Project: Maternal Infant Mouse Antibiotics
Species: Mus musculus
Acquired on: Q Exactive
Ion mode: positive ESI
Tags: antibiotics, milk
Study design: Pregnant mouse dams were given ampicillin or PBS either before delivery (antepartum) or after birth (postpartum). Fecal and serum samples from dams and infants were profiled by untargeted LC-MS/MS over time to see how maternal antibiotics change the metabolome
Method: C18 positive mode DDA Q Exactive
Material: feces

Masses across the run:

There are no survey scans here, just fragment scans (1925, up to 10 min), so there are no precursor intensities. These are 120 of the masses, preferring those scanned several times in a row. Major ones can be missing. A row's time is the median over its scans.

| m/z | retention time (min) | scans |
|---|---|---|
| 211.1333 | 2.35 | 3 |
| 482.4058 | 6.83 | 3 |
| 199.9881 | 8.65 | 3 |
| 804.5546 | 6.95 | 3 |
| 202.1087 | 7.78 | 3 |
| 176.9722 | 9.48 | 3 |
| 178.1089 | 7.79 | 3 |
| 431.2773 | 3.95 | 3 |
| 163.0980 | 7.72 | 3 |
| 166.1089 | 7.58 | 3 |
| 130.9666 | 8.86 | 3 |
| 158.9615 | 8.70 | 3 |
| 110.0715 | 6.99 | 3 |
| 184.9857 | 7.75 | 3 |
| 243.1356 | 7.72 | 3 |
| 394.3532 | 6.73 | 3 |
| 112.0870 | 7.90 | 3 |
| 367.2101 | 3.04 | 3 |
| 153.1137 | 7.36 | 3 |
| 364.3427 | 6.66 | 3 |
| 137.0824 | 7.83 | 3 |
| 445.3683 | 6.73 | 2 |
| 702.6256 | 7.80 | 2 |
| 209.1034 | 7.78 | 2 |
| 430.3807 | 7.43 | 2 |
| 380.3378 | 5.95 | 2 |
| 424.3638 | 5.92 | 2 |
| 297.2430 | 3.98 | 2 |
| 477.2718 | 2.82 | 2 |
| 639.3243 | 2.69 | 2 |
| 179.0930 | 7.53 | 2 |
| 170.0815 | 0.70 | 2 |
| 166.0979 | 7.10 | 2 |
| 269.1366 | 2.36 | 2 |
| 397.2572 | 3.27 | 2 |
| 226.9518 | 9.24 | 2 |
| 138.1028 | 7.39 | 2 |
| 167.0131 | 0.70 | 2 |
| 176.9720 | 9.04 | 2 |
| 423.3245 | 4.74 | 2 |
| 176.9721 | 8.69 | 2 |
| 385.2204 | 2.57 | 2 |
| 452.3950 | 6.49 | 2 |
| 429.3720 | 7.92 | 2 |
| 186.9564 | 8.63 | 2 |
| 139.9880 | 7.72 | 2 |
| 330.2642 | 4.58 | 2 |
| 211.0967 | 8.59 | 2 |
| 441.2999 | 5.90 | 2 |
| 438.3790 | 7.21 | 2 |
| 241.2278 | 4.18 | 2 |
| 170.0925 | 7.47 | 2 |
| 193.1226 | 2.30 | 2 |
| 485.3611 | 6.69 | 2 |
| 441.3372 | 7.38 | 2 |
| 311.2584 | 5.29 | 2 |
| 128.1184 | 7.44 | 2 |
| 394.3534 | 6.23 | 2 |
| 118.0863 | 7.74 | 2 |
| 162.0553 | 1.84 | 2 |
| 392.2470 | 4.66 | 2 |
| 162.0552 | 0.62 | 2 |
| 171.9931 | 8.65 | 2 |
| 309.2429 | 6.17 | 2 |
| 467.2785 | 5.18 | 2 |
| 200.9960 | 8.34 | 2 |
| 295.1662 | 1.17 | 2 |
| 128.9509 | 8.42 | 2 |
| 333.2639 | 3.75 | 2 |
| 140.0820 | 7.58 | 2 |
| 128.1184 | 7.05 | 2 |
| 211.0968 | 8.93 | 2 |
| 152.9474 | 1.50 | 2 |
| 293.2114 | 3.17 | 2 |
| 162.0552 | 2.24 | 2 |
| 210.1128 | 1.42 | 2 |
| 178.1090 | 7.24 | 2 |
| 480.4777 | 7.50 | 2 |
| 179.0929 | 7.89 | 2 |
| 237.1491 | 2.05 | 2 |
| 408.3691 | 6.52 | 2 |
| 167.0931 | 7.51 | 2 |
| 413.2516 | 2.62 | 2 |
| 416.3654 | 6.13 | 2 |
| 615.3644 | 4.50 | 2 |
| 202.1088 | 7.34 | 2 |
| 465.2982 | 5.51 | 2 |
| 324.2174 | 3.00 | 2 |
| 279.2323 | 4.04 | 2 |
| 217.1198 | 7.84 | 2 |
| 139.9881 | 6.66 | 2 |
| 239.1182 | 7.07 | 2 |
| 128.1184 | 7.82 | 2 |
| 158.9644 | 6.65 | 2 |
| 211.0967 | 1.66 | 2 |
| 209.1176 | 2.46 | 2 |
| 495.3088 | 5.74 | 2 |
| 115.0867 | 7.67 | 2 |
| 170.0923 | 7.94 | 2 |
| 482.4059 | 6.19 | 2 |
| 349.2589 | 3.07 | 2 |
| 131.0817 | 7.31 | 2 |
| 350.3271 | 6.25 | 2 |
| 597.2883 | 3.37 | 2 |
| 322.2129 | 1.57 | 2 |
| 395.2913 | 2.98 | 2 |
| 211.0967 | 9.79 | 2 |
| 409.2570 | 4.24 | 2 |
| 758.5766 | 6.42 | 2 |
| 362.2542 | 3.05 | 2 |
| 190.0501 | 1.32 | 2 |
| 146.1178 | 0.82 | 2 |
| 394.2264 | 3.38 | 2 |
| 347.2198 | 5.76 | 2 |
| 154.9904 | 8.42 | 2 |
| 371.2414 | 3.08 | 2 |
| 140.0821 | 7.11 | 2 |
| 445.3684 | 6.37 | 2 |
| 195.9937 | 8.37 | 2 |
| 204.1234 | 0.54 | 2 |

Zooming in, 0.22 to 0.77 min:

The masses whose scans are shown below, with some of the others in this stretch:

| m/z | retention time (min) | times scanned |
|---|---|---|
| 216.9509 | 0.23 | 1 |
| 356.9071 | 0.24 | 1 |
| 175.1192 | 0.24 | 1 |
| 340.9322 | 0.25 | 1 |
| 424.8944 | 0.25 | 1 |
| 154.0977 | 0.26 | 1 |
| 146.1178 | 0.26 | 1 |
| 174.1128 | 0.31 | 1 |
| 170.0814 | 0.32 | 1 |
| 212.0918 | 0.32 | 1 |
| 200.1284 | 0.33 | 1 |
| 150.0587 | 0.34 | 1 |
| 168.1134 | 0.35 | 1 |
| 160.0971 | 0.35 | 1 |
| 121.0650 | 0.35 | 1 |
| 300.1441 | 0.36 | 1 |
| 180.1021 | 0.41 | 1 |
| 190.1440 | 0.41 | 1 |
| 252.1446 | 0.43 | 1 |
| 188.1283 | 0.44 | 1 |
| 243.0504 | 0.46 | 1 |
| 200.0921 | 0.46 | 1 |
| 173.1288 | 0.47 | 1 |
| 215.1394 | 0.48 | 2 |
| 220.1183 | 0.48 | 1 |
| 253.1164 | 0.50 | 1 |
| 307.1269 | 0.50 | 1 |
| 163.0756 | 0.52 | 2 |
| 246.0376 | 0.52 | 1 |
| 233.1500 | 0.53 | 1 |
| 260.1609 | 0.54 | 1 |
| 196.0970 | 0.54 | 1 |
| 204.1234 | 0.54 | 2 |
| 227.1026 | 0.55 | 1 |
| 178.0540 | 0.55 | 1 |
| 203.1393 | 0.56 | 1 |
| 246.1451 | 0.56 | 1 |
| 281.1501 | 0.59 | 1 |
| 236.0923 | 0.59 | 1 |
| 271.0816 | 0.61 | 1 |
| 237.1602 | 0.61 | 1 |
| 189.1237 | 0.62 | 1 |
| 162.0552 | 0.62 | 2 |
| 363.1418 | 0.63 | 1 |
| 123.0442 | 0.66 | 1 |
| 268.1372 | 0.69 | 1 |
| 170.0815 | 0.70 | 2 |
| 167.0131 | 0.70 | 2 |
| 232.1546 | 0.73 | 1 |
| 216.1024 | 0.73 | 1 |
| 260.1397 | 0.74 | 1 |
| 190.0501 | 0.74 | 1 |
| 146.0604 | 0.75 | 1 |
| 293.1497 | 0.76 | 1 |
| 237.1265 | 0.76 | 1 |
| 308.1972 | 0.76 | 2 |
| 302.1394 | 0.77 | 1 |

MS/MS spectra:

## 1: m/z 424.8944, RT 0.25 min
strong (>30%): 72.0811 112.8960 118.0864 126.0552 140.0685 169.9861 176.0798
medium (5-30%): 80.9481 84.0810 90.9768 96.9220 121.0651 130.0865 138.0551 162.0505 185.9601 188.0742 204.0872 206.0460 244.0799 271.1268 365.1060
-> Small ions: 126.0552 C6H8NO2+, 121.0651 C8H9O+, 118.0864 C5H12NO2+, 84.0810 C5H10N+, 72.0811 C4H10N+. Possible markers: 84.0810 (lysine or pipecolate immonium).

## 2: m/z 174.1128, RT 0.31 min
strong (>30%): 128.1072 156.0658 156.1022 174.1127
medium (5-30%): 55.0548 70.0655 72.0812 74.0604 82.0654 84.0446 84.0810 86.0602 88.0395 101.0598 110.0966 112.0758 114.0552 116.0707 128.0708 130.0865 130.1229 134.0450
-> Likely formula C8H15NO3 ([M+H]+, ion C8H16NO3+).

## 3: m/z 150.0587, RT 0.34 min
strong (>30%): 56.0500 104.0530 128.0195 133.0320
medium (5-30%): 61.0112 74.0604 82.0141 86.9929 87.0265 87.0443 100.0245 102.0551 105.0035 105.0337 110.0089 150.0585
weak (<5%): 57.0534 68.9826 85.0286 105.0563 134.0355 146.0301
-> Best structure, with high confidence: Methionine, CSCCC(N)C(=O)O (C5H11NO2S, [M+H]+).
Candidates for C5H11NO2S [M+H]+, with the chance of each: 92% Methionine, CSCCC(N)C(=O)O; 8% not listed

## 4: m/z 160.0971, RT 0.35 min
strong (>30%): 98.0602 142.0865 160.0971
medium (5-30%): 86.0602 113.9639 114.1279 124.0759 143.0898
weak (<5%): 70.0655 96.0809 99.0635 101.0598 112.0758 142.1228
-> Ion formula C7H14NO3+; adduct and structure open. Class: Pyrrolidines.

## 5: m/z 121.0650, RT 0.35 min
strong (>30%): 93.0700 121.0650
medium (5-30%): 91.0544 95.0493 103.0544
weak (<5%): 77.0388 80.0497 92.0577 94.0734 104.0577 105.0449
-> Ion formula C8H9O+; adduct and structure open.

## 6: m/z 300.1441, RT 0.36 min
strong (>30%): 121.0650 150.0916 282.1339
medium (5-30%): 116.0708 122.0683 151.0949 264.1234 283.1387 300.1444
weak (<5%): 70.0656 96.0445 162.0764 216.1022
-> Likely formula C14H21NO6 ([M+H]+, ion C14H22NO6+).
Candidates for C14H21NO6 [M+H]+, with the chance of each: 7% OCC1OC(O)(CNCCc2ccc(O)cc2)C(O)C1O (in silico); 7% O=C(CNCCc1ccc(O)cc1)C(O)C(O)C(O)CO (in silico); 86% not listed

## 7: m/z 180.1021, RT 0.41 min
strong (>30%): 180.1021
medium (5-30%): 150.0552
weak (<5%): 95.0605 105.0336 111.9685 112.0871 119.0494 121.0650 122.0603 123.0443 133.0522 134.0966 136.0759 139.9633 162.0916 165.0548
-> Ion formula C10H14NO2+; adduct and structure open.

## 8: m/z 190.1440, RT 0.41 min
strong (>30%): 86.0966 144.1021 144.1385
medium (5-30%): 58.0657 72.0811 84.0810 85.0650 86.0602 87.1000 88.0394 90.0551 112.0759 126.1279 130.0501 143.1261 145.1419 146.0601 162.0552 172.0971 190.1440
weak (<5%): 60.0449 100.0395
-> Likely formula C9H19NO3 ([M+H]+, ion C9H20NO3+).
Candidates for C9H19NO3 [M+H]+, with the chance of each: 10% CCC(C)C(NC(C)CO)C(=O)O; 90% not listed

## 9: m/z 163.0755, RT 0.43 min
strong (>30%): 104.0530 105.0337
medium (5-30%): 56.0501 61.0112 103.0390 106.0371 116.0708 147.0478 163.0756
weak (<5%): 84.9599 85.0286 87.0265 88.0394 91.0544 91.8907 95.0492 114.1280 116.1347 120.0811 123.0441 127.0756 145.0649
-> Ion formula C10H11O2+; adduct and structure open.
Candidates, with the chance of each: 18% Benzoylacetone, CC(=O)CC(=O)c1ccccc1 as [M+H]+; 8% Allyl benzoate, C=CCOC(=O)c1ccccc1 as [M+H]+; 4% 2-hydroxypropyl benzoate, CC(O)COC(=O)c1ccccc1 as [M+H-H2O]+; 70% not listed

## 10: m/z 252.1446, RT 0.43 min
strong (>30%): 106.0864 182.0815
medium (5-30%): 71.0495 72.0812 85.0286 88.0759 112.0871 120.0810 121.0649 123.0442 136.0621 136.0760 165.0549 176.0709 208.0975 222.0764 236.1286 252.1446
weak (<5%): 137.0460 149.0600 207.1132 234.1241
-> Likely formula C10H21NO6 ([M+H]+, ion C10H22NO6+). Class: Organooxygen compounds.

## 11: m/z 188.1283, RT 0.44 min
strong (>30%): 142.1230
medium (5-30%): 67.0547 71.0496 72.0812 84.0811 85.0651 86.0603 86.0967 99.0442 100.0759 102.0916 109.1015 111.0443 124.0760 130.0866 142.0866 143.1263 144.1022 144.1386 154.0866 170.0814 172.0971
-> Likely formula C9H17NO3 ([M+H]+, ion C9H18NO3+).

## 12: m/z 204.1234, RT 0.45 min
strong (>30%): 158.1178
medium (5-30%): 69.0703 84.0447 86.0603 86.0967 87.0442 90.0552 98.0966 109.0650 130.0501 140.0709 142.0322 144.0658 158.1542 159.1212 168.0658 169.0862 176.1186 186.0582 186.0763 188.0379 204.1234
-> Ion formula C9H18NO4+; adduct and structure open.

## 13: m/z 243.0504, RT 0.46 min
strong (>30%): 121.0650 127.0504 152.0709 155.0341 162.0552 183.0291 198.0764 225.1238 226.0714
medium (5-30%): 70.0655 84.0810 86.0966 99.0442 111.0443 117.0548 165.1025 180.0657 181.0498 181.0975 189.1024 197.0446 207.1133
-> Losses from the precursor: CH2O2 to 197.0446, C2H4O2 to 183.0291. Small ions: 155.0341 C7H7O4+, 127.0504 C5H7N2O2+, 117.0548 C5H9O3+, 111.0443 C6H7O2+, 99.0442 C5H7O2+.

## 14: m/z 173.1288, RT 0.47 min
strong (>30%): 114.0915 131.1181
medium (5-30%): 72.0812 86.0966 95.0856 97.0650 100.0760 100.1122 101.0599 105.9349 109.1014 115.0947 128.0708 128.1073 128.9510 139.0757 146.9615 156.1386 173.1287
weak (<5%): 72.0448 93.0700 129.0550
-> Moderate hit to N-(4-acetamidobutyl)acetamide, CC(=O)NCCCCNC(C)=O; C8H16N2O2 as [M+H]+. The formula is firmer than the structure.

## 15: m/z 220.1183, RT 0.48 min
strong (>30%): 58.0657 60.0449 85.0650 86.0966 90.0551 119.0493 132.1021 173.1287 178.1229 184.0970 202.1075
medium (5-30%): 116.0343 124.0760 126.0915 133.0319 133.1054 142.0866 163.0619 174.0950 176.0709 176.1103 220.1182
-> Likely formula C9H17NO5 ([M+H]+, ion C9H18NO5+).
Candidates for C9H17NO5 [M+H]+, with the chance of each: 27% pantothenic acid, CC(C)(CO)C(O)C(=O)NCCC(=O)O; 73% not listed

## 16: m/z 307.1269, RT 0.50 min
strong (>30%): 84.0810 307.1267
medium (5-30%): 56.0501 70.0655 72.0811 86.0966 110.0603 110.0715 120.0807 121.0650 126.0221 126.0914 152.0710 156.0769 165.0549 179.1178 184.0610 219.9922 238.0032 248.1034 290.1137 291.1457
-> Small ions: 156.0769 C6H10N3O2+, 152.0710 C8H10NO2+, 84.0810 C5H10N+, 72.0811 C4H10N+, 70.0655 C4H8N+. Possible markers: 84.0810 (lysine or pipecolate immonium), 70.0655 (proline immonium).

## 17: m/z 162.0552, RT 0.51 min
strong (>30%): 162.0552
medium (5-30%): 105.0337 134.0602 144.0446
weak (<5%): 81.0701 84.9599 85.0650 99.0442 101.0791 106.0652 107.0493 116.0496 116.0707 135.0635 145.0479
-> Ion formula C9H8NO2+; adduct and structure open.

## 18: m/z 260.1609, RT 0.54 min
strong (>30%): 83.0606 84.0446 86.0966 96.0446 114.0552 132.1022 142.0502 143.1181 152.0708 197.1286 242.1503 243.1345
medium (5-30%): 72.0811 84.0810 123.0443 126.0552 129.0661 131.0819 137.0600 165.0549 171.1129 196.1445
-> Likely formula C11H21N3O4 ([M+H]+, ion C11H22N3O4+). Class: Carboxylic acids and derivatives.
Candidates for C11H21N3O4 [M+H]+, with the chance of each: 7% Gln-Ile, CCC(C)C(NC(=O)C(N)CCC(N)=O)C(=O)O; 6% Gln-Leu, CC(C)CC(NC(=O)C(N)CCC(N)=O)C(=O)O; 87% not listed

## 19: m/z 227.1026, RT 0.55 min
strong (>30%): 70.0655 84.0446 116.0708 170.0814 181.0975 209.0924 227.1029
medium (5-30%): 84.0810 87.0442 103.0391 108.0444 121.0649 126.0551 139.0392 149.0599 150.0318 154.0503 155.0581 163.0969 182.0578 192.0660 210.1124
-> Level 3: C10H14N2O4 | [M+H]+ | PyroGlu-Pro or isomer | O=C1CCC(C(=O)N2CCCC2C(=O)O)N1. Class: Carboxylic acids and derivatives.

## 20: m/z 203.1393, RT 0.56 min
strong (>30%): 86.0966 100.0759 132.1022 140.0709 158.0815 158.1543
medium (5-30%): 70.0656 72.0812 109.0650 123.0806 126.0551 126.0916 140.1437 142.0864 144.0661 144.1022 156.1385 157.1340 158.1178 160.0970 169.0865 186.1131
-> Likely formula C9H18N2O3 ([M+H]+, ion C9H19N2O3+). Class: Carboxylic acids and derivatives.
Candidates for C9H18N2O3 [M+H]+, with the chance of each: 11% Ala-Leu, CC(C)CC(NC(=O)C(C)N)C(=O)O; 8% Ala-Ile, CCC(C)C(NC(=O)C(C)N)C(=O)O; 81% not listed

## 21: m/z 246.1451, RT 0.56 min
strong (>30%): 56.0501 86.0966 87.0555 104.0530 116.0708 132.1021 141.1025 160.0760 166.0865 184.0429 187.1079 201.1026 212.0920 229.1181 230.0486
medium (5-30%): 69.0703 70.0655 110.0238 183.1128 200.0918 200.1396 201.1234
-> Likely formula C10H19N3O4 ([M+H]+, ion C10H20N3O4+). Class: Carboxylic acids and derivatives. This scan alone may not settle the call.
Candidates for C10H19N3O4 [M+H]+, with the chance of each: 6% Asparaginyl-Isoleucine, CCC(C)C(NC(=O)C(N)CC(N)=O)C(=O)O; 4% Asn-Leu, CC(C)CC(NC(=O)C(N)CC(N)=O)C(=O)O; 90% not listed

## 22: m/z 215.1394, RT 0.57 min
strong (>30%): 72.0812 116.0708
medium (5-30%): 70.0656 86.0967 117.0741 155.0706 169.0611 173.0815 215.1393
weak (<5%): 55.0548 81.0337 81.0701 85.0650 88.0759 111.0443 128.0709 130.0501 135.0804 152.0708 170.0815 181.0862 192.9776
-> Formula C10H18N2O3, ion [M+H]+. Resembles Valylproline (CC(C)C(N)C(=O)N1CCCC1C(=O)O) but not peak for peak; possibly an isomer. Belongs to Carboxylic acids and derivatives.

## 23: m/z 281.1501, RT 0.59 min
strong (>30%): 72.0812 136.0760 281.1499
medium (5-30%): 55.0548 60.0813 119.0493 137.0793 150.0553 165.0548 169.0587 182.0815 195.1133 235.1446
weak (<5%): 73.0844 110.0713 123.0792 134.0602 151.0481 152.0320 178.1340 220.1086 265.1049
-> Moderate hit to Val-Tyr, CC(C)C(N)C(=O)NC(Cc1ccc(O)cc1)C(=O)O; C14H20N2O4 as [M+H]+. The formula is firmer than the structure.

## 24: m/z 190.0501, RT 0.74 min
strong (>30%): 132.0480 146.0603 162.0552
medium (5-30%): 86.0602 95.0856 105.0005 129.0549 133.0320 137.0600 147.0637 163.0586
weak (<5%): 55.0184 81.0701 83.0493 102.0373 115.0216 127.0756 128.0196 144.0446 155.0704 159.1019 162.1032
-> [M+H]+ of C10H7NO3; best candidate, uncertain: Kynurenic acid, O=C(O)c1cc(=O)c2ccccc2[nH]1. Class: Quinolines and derivatives.
Candidates for C10H7NO3 [M+H]+, with the chance of each: 55% Kynurenic acid, O=C(O)c1cc(=O)c2ccccc2[nH]1; 5% 8-hydroxy-2-quinolinecarboxylic acid, O=C(O)c1ccc2cccc(O)c2n1; 40% not listed

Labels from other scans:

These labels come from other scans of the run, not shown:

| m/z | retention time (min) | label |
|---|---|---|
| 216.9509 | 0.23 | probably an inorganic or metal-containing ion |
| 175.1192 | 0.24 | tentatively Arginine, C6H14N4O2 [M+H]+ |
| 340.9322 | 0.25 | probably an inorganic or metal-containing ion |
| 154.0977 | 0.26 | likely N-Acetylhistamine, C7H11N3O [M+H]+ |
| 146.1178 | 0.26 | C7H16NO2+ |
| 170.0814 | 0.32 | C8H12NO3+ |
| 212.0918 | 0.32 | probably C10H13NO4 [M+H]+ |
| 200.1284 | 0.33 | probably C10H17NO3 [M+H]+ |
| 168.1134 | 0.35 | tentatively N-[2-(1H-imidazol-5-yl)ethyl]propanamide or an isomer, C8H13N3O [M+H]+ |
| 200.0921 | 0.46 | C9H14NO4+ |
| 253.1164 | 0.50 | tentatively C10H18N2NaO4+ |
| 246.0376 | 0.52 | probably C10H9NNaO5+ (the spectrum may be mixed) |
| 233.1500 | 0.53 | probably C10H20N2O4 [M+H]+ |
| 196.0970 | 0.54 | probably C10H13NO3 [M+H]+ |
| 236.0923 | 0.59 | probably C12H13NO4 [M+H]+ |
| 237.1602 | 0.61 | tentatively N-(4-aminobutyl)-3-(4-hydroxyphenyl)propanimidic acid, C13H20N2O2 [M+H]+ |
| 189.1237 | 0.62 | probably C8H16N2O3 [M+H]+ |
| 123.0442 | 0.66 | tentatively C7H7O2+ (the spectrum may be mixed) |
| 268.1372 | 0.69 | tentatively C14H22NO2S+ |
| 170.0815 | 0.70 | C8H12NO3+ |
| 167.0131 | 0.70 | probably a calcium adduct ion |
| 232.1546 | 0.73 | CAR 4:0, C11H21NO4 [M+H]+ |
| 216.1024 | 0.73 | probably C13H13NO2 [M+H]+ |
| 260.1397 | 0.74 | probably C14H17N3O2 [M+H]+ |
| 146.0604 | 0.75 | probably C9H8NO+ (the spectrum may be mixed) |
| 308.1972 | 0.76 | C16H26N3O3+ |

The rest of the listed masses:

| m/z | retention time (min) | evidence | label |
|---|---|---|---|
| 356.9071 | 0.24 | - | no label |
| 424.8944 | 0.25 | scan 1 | no label |
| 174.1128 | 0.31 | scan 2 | probably C8H15NO3 [M+H]+ |
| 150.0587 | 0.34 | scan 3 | Methionine, C5H11NO2S [M+H]+ |
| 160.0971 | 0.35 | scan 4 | C7H14NO3+ |
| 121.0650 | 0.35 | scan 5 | C8H9O+ |
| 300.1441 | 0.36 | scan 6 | probably C14H21NO6 [M+H]+ |
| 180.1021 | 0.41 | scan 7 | C10H14NO2+ |
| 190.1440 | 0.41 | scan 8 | probably C9H19NO3 [M+H]+ |
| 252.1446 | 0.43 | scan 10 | probably C10H21NO6 [M+H]+ |
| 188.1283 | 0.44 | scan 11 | probably C9H17NO3 [M+H]+ |
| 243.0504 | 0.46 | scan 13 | no label |
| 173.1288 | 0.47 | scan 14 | tentatively N-(4-acetamidobutyl)acetamide or an isomer, C8H16N2O2 [M+H]+ |
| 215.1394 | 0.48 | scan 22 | tentatively Valylproline or an isomer, C10H18N2O3 [M+H]+ |
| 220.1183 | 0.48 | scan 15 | probably C9H17NO5 [M+H]+ |
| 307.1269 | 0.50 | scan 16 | no label |
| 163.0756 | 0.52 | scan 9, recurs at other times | C10H11O2+ (perhaps background, or a peak's tail) |
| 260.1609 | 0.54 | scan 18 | probably C11H21N3O4 [M+H]+ |
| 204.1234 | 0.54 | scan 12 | C9H18NO4+ |
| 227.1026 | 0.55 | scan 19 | tentatively PyroGlu-Pro or an isomer, C10H14N2O4 [M+H]+ |
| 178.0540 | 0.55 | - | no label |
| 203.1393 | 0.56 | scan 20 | probably C9H18N2O3 [M+H]+ |
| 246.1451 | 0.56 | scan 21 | probably C10H19N3O4 [M+H]+ |
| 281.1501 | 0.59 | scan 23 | tentatively Val-Tyr or an isomer, C14H20N2O4 [M+H]+ |
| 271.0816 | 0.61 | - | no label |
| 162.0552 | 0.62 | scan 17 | C9H8NO2+ |
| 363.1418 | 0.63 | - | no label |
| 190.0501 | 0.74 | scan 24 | tentatively Kynurenic acid, C10H7NO3 [M+H]+ |
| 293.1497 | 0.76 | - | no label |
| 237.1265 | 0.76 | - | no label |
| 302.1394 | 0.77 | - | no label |